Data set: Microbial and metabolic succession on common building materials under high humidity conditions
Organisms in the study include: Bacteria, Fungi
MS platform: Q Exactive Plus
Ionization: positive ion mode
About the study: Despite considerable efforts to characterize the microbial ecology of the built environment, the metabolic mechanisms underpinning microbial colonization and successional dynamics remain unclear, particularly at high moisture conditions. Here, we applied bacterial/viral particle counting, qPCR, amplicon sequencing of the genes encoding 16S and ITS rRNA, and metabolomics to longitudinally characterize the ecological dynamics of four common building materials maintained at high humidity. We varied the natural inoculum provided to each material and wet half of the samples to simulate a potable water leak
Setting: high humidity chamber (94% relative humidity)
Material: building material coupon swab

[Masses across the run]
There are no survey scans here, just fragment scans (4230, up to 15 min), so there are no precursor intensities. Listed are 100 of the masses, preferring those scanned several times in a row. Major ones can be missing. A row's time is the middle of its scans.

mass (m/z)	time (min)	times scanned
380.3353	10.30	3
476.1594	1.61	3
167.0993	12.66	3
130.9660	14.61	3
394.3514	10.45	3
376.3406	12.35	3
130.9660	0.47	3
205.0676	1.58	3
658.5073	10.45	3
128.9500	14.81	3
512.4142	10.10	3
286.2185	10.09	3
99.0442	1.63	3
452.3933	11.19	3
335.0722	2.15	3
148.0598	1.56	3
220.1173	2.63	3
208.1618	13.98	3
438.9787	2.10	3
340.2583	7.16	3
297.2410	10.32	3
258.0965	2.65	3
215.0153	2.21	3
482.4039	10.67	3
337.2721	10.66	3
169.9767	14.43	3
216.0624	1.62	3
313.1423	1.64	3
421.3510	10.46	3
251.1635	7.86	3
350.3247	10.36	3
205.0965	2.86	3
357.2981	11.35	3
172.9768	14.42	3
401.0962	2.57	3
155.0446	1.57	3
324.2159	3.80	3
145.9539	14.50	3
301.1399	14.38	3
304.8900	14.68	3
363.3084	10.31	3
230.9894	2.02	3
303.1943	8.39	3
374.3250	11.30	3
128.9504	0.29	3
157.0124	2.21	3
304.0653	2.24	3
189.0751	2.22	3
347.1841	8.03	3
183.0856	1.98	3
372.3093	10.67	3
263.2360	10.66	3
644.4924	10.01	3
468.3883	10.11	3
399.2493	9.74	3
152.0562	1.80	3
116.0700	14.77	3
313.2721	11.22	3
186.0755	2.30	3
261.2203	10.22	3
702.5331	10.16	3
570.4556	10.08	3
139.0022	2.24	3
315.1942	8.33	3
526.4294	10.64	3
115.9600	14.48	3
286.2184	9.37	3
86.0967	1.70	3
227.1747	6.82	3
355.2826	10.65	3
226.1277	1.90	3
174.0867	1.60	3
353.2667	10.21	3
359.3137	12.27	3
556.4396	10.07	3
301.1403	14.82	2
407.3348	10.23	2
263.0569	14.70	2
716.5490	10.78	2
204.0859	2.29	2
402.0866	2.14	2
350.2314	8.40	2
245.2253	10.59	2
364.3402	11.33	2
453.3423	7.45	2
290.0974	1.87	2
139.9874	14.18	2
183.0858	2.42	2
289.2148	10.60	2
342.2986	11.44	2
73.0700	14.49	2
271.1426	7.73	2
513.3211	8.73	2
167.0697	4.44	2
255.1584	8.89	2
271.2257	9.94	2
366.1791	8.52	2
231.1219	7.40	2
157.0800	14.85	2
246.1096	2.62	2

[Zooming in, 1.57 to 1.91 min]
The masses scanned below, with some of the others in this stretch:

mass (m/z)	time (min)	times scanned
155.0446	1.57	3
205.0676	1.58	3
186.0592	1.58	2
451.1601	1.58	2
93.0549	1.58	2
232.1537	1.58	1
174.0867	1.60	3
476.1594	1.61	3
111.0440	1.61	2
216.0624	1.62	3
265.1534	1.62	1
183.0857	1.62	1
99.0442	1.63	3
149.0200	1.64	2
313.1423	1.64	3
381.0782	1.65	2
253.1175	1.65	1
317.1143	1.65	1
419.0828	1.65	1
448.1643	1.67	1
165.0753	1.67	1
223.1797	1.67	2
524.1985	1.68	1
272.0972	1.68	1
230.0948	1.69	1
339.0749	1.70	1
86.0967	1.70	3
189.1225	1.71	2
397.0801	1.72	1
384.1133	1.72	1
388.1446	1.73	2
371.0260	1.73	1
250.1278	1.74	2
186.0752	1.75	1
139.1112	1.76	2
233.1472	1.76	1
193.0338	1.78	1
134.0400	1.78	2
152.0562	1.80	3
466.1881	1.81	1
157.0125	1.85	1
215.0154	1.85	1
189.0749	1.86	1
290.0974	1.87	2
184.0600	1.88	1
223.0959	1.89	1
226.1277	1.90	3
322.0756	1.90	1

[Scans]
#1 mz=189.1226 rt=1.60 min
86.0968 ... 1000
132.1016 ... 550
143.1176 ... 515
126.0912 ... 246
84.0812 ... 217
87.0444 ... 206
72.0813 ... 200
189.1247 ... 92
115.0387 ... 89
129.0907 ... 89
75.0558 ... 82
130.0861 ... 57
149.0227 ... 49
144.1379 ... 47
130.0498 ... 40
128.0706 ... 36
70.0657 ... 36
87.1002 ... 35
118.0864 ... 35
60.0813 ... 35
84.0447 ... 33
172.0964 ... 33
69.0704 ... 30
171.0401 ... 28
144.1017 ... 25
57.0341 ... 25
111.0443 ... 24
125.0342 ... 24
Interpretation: C8H17N2O3+; most likely C8H16N2O3 as [M+H]+. No structure assigned. (p = 0.94). Likely class: Carboxylic acids and derivatives.
Ranked candidates for C8H16N2O3 [M+H]+: Gly-Ile, CCC(C)C(NC(=O)CN)C(=O)O: 0.49; Gly-Leu, CC(C)CC(NC(=O)CN)C(=O)O: 0.05; none of these: 0.46
Fragment ions: m/z 189.1247 C8H17N2O3+ precursor; m/z 143.1176 C7H15N2O+; m/z 132.1016 C6H14NO2+; m/z 130.0861 C6H12NO2+; m/z 130.0498 C5H8NO3+; m/z 129.0907 C7H13O2+; m/z 126.0912 C7H12NO+; m/z 115.0387 C5H7O3+; m/z 87.0444 C4H7O2+; m/z 86.0968 C5H12N+; m/z 84.0812 C5H10N+; m/z 75.0558 C2H7N2O+; m/z 72.0813 C4H10N+

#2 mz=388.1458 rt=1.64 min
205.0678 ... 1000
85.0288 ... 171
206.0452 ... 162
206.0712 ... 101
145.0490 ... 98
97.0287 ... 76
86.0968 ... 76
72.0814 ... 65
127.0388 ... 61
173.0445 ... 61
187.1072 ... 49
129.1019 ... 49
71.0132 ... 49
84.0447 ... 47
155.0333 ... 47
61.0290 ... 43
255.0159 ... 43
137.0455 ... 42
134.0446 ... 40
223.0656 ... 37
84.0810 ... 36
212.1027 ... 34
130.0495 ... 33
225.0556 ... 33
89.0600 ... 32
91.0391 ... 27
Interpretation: C13H26NO12+; most likely C13H22O12 as [M+NH4]+. No structure assigned. Much of the strong signal is not assigned to this ion.

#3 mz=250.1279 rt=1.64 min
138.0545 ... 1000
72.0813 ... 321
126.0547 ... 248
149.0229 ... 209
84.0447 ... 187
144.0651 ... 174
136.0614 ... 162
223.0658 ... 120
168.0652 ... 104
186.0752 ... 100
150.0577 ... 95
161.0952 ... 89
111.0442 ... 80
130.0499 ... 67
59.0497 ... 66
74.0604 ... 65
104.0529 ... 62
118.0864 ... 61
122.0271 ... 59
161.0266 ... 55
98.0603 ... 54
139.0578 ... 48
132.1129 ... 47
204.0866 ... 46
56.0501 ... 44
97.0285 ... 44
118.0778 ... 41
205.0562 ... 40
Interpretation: [M+H]+ of C10H19NO6; best candidate, uncertain: CCOC1OC(CO)C(O)C(O)C1NC(C)=O. (p = 0.61). Likely class: Organooxygen compounds.
Ranked candidates for C10H19NO6 [M+H]+: CCOC1OC(CO)C(O)C(O)C1NC(C)=O: 0.61; none of these: 0.39
Fragment ions: m/z 204.0866 C8H14NO5+; m/z 186.0752 C8H12NO4+; m/z 168.0652 C8H10NO3+; m/z 144.0651 C6H10NO3+; m/z 138.0545 C7H8NO2+; m/z 130.0499 C5H8NO3+; m/z 126.0547 C6H8NO2+; m/z 118.0864 C5H12NO2+; m/z 111.0442 C6H7O2+; m/z 98.0603 C5H8NO+; m/z 97.0285 C5H5O2+; m/z 84.0447 C4H6NO+; m/z 74.0604 C3H8NO+; m/z 72.0813 C4H10N+; m/z 59.0497 C3H7O+; m/z 56.0501 C3H6N+

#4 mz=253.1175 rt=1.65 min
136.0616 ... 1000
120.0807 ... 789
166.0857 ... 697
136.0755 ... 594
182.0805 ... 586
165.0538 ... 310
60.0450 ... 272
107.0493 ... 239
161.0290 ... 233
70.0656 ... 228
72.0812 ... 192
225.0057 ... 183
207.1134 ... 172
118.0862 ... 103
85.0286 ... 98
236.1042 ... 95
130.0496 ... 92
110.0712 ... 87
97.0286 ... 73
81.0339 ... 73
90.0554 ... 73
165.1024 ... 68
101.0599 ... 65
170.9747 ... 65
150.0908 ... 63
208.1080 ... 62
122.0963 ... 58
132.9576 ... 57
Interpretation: C12H17N2O4+; most likely C12H16N2O4 as [M+H]+. No structure assigned. (p = 0.80). Likely class: Carboxylic acids and derivatives.
Ranked candidates for C12H16N2O4 [M+H]+: CC(N)C(=O)NC(Cc1ccc(O)cc1)C(=O)O: 0.35; Ser-phe, NC(CO)C(=O)NC(Cc1ccccc1)C(=O)O: 0.06; none of these: 0.59
Fragment ions: m/z 207.1134 C11H15N2O2+; m/z 182.0805 C9H12NO3+; m/z 166.0857 C9H12NO2+; m/z 165.1024 C9H13N2O+; m/z 165.0538 C9H9O3+; m/z 150.0908 C9H12NO+; m/z 136.0755 C8H10NO+; m/z 130.0496 C5H8NO3+; m/z 122.0963 C8H12N+; m/z 120.0807 C8H10N+; m/z 118.0862 C5H12NO2+; m/z 107.0493 C7H7O+; m/z 101.0599 C5H9O2+; m/z 97.0286 C5H5O2+; m/z 90.0554 C3H8NO2+; m/z 85.0286 C4H5O2+; m/z 81.0339 C5H5O+; m/z 72.0812 C4H10N+; m/z 70.0656 C4H8N+; m/z 60.0450 C2H6NO+

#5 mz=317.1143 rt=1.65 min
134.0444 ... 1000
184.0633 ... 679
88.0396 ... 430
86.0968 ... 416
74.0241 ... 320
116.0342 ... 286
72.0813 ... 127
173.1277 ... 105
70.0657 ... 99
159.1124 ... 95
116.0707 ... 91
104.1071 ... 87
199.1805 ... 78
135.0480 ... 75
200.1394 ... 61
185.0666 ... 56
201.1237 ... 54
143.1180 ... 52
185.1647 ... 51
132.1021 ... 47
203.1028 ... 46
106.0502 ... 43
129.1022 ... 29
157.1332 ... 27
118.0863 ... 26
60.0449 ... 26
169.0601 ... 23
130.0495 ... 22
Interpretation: Low-mass fragments fit 159.1124 C7H15N2O2+, 116.0707 C5H10NO2+, 116.0342 C4H6NO3+, 104.1071 C5H14NO+, 88.0396 C3H6NO2+, 86.0968 C5H12N+, 74.0241 C2H4NO2+, 72.0813 C4H10N+, 70.0657 C4H8N+. Often a marker: 86.0968 (leucine or isoleucine immonium); isomers are possible.

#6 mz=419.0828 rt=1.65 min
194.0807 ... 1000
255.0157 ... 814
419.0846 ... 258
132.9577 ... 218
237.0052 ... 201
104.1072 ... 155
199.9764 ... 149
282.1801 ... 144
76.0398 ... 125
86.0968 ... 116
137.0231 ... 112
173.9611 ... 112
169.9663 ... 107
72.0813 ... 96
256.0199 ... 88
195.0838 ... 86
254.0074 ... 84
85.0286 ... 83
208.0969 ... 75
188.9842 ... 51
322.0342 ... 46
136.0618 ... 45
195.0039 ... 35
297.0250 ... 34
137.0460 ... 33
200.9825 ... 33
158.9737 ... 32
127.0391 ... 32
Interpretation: Formula candidates: C18H19N4O4S2+ 0.23. Low-mass fragments fit 104.1072 C5H14NO+, 86.0968 C5H12N+, 85.0286 C4H5O2+, 76.0398 C2H6NO2+, 72.0813 C4H10N+. Often a marker: 104.1072 (choline); isomers are possible.

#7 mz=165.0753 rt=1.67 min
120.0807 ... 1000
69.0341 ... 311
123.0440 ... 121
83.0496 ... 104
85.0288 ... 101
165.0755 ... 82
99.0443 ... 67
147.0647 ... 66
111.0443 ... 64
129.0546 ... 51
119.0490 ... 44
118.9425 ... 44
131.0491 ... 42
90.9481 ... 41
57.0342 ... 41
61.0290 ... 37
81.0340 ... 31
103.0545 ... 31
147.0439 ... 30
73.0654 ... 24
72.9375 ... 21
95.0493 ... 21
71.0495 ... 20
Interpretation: Low-mass fragments fit 99.0443 C5H7O2+.

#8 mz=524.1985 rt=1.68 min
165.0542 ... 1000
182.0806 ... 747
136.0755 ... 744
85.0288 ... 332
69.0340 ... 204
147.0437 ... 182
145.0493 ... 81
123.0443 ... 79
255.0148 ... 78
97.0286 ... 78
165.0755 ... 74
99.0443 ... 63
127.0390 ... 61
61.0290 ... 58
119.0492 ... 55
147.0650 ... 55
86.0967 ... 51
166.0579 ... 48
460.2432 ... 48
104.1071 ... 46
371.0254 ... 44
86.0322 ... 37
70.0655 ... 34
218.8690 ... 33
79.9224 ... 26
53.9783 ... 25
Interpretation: Low-mass fragments fit 136.0755 C8H10NO+, 127.0390 C6H7O3+, 123.0443 C7H7O2+, 99.0443 C5H7O2+, 97.0286 C5H5O2+, 86.0967 C5H12N+, 85.0288 C4H5O2+, 69.0340 C4H5O+, 61.0290 C2H5O2+. Often a marker: 136.0755 (tyrosine immonium); isomers are possible.

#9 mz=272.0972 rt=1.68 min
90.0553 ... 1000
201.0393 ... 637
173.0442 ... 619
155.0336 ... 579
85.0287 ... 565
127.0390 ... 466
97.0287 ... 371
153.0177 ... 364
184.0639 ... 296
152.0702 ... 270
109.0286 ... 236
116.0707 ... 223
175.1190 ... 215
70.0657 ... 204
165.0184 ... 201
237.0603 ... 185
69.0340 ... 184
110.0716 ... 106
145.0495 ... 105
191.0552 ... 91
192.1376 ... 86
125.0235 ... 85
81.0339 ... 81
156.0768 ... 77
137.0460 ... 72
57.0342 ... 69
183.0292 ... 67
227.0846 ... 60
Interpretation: The ion is C8H18NO9+. (p = 1.00).
Fragment ions: m/z 237.0603 C8H13O8+; m/z 201.0393 C8H9O6+; m/z 191.0552 C7H11O6+; m/z 183.0292 C8H7O5+; m/z 173.0442 C7H9O5+; m/z 155.0336 C7H7O4+; m/z 153.0177 C7H5O4+; m/z 145.0495 C6H9O4+; m/z 127.0390 C6H7O3+; m/z 125.0235 C6H5O3+; m/z 109.0286 C6H5O2+; m/z 97.0287 C5H5O2+; m/z 85.0287 C4H5O2+; m/z 81.0339 C5H5O+; m/z 69.0340 C4H5O+; m/z 57.0342 C3H5O+

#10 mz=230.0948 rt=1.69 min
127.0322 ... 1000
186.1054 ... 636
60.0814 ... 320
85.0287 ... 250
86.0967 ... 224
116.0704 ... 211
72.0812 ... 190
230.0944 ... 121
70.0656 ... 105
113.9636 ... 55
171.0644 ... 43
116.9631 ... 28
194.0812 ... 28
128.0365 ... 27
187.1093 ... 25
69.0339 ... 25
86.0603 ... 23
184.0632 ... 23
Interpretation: The ion is C9H16N3O2S+. (p = 1.00). Likely class: Carboxylic acids and derivatives.
Fragment ions: m/z 230.0944 C9H16N3O2S+ precursor; m/z 186.1054 C8H16N3S+; m/z 127.0322 C5H7N2S+; m/z 116.0704 C5H10NO2+; m/z 113.9636 C3NO2S+; m/z 86.0967 C5H12N+; m/z 85.0287 C4H5O2+; m/z 72.0812 C4H10N+; m/z 70.0656 C4H8N+; m/z 60.0814 C3H10N+

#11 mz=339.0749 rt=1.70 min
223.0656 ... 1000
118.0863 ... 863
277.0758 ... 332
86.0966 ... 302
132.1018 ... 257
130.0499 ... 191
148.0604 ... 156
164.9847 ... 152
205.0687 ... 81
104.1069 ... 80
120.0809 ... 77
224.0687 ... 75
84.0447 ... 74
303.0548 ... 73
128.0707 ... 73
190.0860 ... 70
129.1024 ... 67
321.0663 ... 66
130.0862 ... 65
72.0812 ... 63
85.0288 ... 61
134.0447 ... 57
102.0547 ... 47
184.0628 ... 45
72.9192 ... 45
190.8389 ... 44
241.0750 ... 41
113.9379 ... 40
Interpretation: Formula candidates: C13H15N4O5S+ 0.65. If right, neutral C13H14N4O5S, [M+H]+. Under C13H15N4O5S+: assigned product ions: 303.0548 C13H11N4O3S+, 277.0758 C12H13N4O2S+, 241.0750 C9H13N4O2S+, 190.0860 C11H12NO2+, 164.9847 C4H5O5S+, 148.0604 C5H10NO4+, 134.0447 C4H8NO4+, 130.0499 C5H8NO3+, 128.0707 C6H10NO2+, 120.0809 C8H10N+, 102.0547 C4H8NO2+, 85.0288 C4H5O2+, 84.0447 C4H6NO+, 72.0812 C4H10N+.

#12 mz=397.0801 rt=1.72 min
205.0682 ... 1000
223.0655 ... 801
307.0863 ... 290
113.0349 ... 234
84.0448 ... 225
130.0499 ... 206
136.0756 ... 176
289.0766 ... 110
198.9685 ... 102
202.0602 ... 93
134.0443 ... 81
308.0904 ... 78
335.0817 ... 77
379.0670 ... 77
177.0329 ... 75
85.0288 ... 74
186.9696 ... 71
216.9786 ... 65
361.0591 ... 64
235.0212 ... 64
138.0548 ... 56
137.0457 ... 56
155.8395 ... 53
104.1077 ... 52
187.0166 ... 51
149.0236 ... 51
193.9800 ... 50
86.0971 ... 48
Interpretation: Formula candidates: C15H17N4O7S+ 0.67. If right, neutral C15H16N4O7S, [M+H]+. Under C15H17N4O7S+: assigned product ions: 361.0591 C15H13N4O5S+, 335.0817 C14H15N4O4S+, 307.0863 C13H15N4O3S+, 289.0766 C9H13N4O7+, 223.0655 C9H11N4OS+, 205.0682 C12H13OS+, 202.0602 C10H8N3O2+, 187.0166 C6H7N2O3S+, 149.0236 C8H5O3+, 138.0548 C7H8NO2+, 137.0457 C5H5N4O+, 136.0756 C8H10NO+, 134.0443 C4H8NO4+, 130.0499 C5H8NO3+, 113.0349 C4H5N2O2+, 86.0971 C5H12N+, 85.0288 C4H5O2+, 84.0448 C4H6NO+.

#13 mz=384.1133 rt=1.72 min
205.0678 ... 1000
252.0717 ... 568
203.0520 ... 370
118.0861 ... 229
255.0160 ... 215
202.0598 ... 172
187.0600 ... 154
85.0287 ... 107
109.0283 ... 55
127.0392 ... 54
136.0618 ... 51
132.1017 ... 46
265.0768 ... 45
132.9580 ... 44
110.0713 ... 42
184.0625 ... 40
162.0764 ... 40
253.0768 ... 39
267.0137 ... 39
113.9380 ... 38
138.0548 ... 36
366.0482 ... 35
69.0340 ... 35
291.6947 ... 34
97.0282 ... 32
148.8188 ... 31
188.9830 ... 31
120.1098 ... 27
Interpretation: Ion formula probably C14H18N5O8+.

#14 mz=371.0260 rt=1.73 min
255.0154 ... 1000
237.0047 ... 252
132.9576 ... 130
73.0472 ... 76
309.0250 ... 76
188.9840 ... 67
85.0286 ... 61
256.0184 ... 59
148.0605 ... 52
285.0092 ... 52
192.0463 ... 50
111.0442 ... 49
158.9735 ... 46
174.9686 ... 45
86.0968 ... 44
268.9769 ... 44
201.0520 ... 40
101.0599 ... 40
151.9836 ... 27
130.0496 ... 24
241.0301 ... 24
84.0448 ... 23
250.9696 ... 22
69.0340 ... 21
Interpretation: Low-mass fragments fit 148.0605 C5H10NO4+, 85.0286 C4H5O2+.

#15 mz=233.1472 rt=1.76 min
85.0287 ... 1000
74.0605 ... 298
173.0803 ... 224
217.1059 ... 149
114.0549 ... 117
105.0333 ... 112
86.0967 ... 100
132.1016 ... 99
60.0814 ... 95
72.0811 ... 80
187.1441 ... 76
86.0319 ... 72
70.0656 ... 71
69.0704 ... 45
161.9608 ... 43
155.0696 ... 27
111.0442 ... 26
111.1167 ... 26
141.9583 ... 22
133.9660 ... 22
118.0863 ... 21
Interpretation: C10H21N2O4+; most likely C10H20N2O4 as [M+H]+. No structure assigned. (p = 0.95). Likely class: Carboxylic acids and derivatives.
Fragment ions: m/z 187.1441 C9H19N2O2+; m/z 173.0803 C8H13O4+; m/z 132.1016 C6H14NO2+; m/z 114.0549 C5H8NO2+; m/z 105.0333 C7H5O+; m/z 86.0967 C5H12N+; m/z 85.0287 C4H5O2+; m/z 74.0605 C3H8NO+; m/z 72.0811 C4H10N+; m/z 70.0656 C4H8N+; m/z 69.0704 C5H9+; m/z 60.0814 C3H10N+

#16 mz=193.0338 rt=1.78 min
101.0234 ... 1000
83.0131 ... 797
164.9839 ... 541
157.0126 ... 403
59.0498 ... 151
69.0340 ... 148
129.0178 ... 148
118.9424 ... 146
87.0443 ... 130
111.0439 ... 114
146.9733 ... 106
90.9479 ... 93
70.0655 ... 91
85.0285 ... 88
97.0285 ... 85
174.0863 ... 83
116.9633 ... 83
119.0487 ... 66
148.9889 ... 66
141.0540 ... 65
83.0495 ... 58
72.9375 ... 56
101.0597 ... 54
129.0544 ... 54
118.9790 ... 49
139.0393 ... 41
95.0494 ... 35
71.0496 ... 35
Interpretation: C6H9O7+; most likely C6H8O7 as [M+H]+. No structure assigned. (p = 0.97).
Fragment ions: m/z 157.0126 C6H5O5+; m/z 129.0178 C5H5O4+; m/z 101.0234 C4H5O3+; m/z 97.0285 C5H5O2+; m/z 87.0443 C4H7O2+; m/z 85.0285 C4H5O2+; m/z 83.0131 C4H3O2+; m/z 69.0340 C4H5O+; m/z 59.0498 C3H7O+

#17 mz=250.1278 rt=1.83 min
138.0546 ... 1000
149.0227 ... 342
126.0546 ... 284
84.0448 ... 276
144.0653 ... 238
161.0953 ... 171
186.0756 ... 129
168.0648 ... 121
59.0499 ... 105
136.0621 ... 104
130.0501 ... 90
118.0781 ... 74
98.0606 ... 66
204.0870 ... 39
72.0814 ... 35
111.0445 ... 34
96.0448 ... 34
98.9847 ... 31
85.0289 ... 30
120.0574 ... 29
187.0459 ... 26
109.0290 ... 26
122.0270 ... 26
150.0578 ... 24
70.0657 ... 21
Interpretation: [M+H]+ of C10H19NO6; best candidate, uncertain: CCOC1OC(CO)C(O)C(O)C1NC(C)=O. (p = 0.63). Likely class: Organooxygen compounds.
Ranked candidates for C10H19NO6 [M+H]+: CCOC1OC(CO)C(O)C(O)C1NC(C)=O: 0.63; none of these: 0.37
Fragment ions: m/z 186.0756 C8H12NO4+; m/z 168.0648 C8H10NO3+; m/z 144.0653 C6H10NO3+; m/z 138.0546 C7H8NO2+; m/z 130.0501 C5H8NO3+; m/z 126.0546 C6H8NO2+; m/z 98.0606 C5H8NO+; m/z 84.0448 C4H6NO+; m/z 59.0499 C3H7O+

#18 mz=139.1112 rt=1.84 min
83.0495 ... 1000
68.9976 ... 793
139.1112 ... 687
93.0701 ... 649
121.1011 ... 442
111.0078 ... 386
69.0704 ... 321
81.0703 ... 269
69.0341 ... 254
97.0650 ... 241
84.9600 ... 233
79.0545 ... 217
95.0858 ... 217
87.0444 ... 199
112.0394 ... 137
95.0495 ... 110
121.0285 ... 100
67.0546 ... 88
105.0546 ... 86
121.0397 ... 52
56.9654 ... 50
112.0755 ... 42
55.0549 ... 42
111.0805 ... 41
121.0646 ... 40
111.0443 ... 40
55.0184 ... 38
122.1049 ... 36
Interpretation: C9H15O+; most likely C9H14O as [M+H]+. No structure assigned. (p = 0.75).
Ranked candidates for C9H14O [M+H]+: Isophorone, CC1=CC(=O)CC(C)(C)C1: 0.04; 7-methylocta-1,6-dien-3-one, C=CC(=O)CCC=C(C)C: 0.04; Trans,cis-2,6-Nonadienal, CCC=CCCC=CC=O: 0.03; none of these: 0.89
Fragment ions: m/z 139.1112 C9H15O+ precursor; m/z 121.1011 C9H13+; m/z 111.0805 C7H11O+; m/z 97.0650 C6H9O+; m/z 95.0858 C7H11+; m/z 95.0495 C6H7O+; m/z 93.0701 C7H9+; m/z 83.0495 C5H7O+; m/z 81.0703 C6H9+; m/z 79.0545 C6H7+; m/z 69.0704 C5H9+; m/z 69.0341 C4H5O+; m/z 67.0546 C5H7+; m/z 55.0549 C4H7+

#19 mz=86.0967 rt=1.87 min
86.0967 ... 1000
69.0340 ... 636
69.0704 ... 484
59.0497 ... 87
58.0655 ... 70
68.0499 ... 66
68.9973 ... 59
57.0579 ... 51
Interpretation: Neutral losses: NH3 to 69.0704, C2H4 to 58.0655. Low-mass fragments fit 69.0704 C5H9+, 58.0655 C3H8N+.

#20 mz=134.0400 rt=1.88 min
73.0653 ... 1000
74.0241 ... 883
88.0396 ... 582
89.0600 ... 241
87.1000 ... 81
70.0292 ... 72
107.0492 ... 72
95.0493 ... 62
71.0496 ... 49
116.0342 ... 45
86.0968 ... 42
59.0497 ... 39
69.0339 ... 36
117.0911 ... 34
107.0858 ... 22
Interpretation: Low-mass fragments fit 89.0600 C4H9O2+, 73.0653 C4H9O+, 70.0292 C3H4NO+. Often a marker: 89.0600 (polyethylene glycol unit); isomers are possible.

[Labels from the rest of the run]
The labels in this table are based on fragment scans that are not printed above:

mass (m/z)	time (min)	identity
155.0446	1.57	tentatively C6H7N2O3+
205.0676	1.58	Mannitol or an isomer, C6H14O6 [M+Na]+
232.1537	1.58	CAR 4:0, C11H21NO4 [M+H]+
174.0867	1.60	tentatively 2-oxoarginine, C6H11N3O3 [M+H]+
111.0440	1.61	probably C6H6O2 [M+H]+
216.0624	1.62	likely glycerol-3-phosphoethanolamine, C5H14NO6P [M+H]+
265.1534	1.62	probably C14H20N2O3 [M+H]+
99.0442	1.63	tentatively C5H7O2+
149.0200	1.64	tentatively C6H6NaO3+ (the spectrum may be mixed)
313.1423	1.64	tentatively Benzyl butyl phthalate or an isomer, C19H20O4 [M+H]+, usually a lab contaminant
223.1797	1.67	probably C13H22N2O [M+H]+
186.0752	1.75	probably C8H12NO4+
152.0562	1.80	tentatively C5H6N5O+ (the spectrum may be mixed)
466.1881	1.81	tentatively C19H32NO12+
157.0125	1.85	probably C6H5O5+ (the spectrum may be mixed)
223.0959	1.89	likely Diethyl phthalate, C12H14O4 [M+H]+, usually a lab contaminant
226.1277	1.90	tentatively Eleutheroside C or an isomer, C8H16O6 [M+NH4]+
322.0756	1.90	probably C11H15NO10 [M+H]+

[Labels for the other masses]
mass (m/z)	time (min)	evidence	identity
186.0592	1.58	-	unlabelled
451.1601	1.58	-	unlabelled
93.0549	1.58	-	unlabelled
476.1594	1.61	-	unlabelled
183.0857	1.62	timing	probably [M+H]+ of the molecule that gives 205.0676 (Mannitol or an isomer)
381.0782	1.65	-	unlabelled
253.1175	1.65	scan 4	probably C12H16N2O4 [M+H]+
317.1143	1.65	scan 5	unlabelled
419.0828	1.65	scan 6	unlabelled
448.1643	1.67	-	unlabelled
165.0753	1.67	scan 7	unlabelled
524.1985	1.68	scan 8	unlabelled
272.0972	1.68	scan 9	C8H18NO9+
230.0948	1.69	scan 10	C9H16N3O2S+
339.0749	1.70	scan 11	unlabelled
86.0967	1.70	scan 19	unlabelled
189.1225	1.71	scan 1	probably C8H16N2O3 [M+H]+
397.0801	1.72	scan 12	unlabelled
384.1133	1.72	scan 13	tentatively C14H18N5O8+
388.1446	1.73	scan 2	probably C13H22O12 [M+NH4]+ (the spectrum may be mixed)
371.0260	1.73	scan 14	unlabelled
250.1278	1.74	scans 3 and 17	tentatively CCOC1OC(CO)C(O)C(O)C1NC(C)=O, C10H19NO6 [M+H]+
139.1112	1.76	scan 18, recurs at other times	probably C9H14O [M+H]+ (perhaps background, or a peak's tail)
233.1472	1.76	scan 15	probably C10H20N2O4 [M+H]+
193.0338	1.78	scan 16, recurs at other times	probably C6H8O7 [M+H]+ (perhaps background, or a peak's tail)
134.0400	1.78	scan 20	unlabelled
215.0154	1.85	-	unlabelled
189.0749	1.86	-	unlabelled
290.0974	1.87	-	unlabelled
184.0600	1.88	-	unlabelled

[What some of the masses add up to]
- At 1.58 min, 2 masses probably come from one molecule, Mannitol or an isomer (C6H14O6): 205.0676 [M+Na]+ and 183.0857 [M+H]+.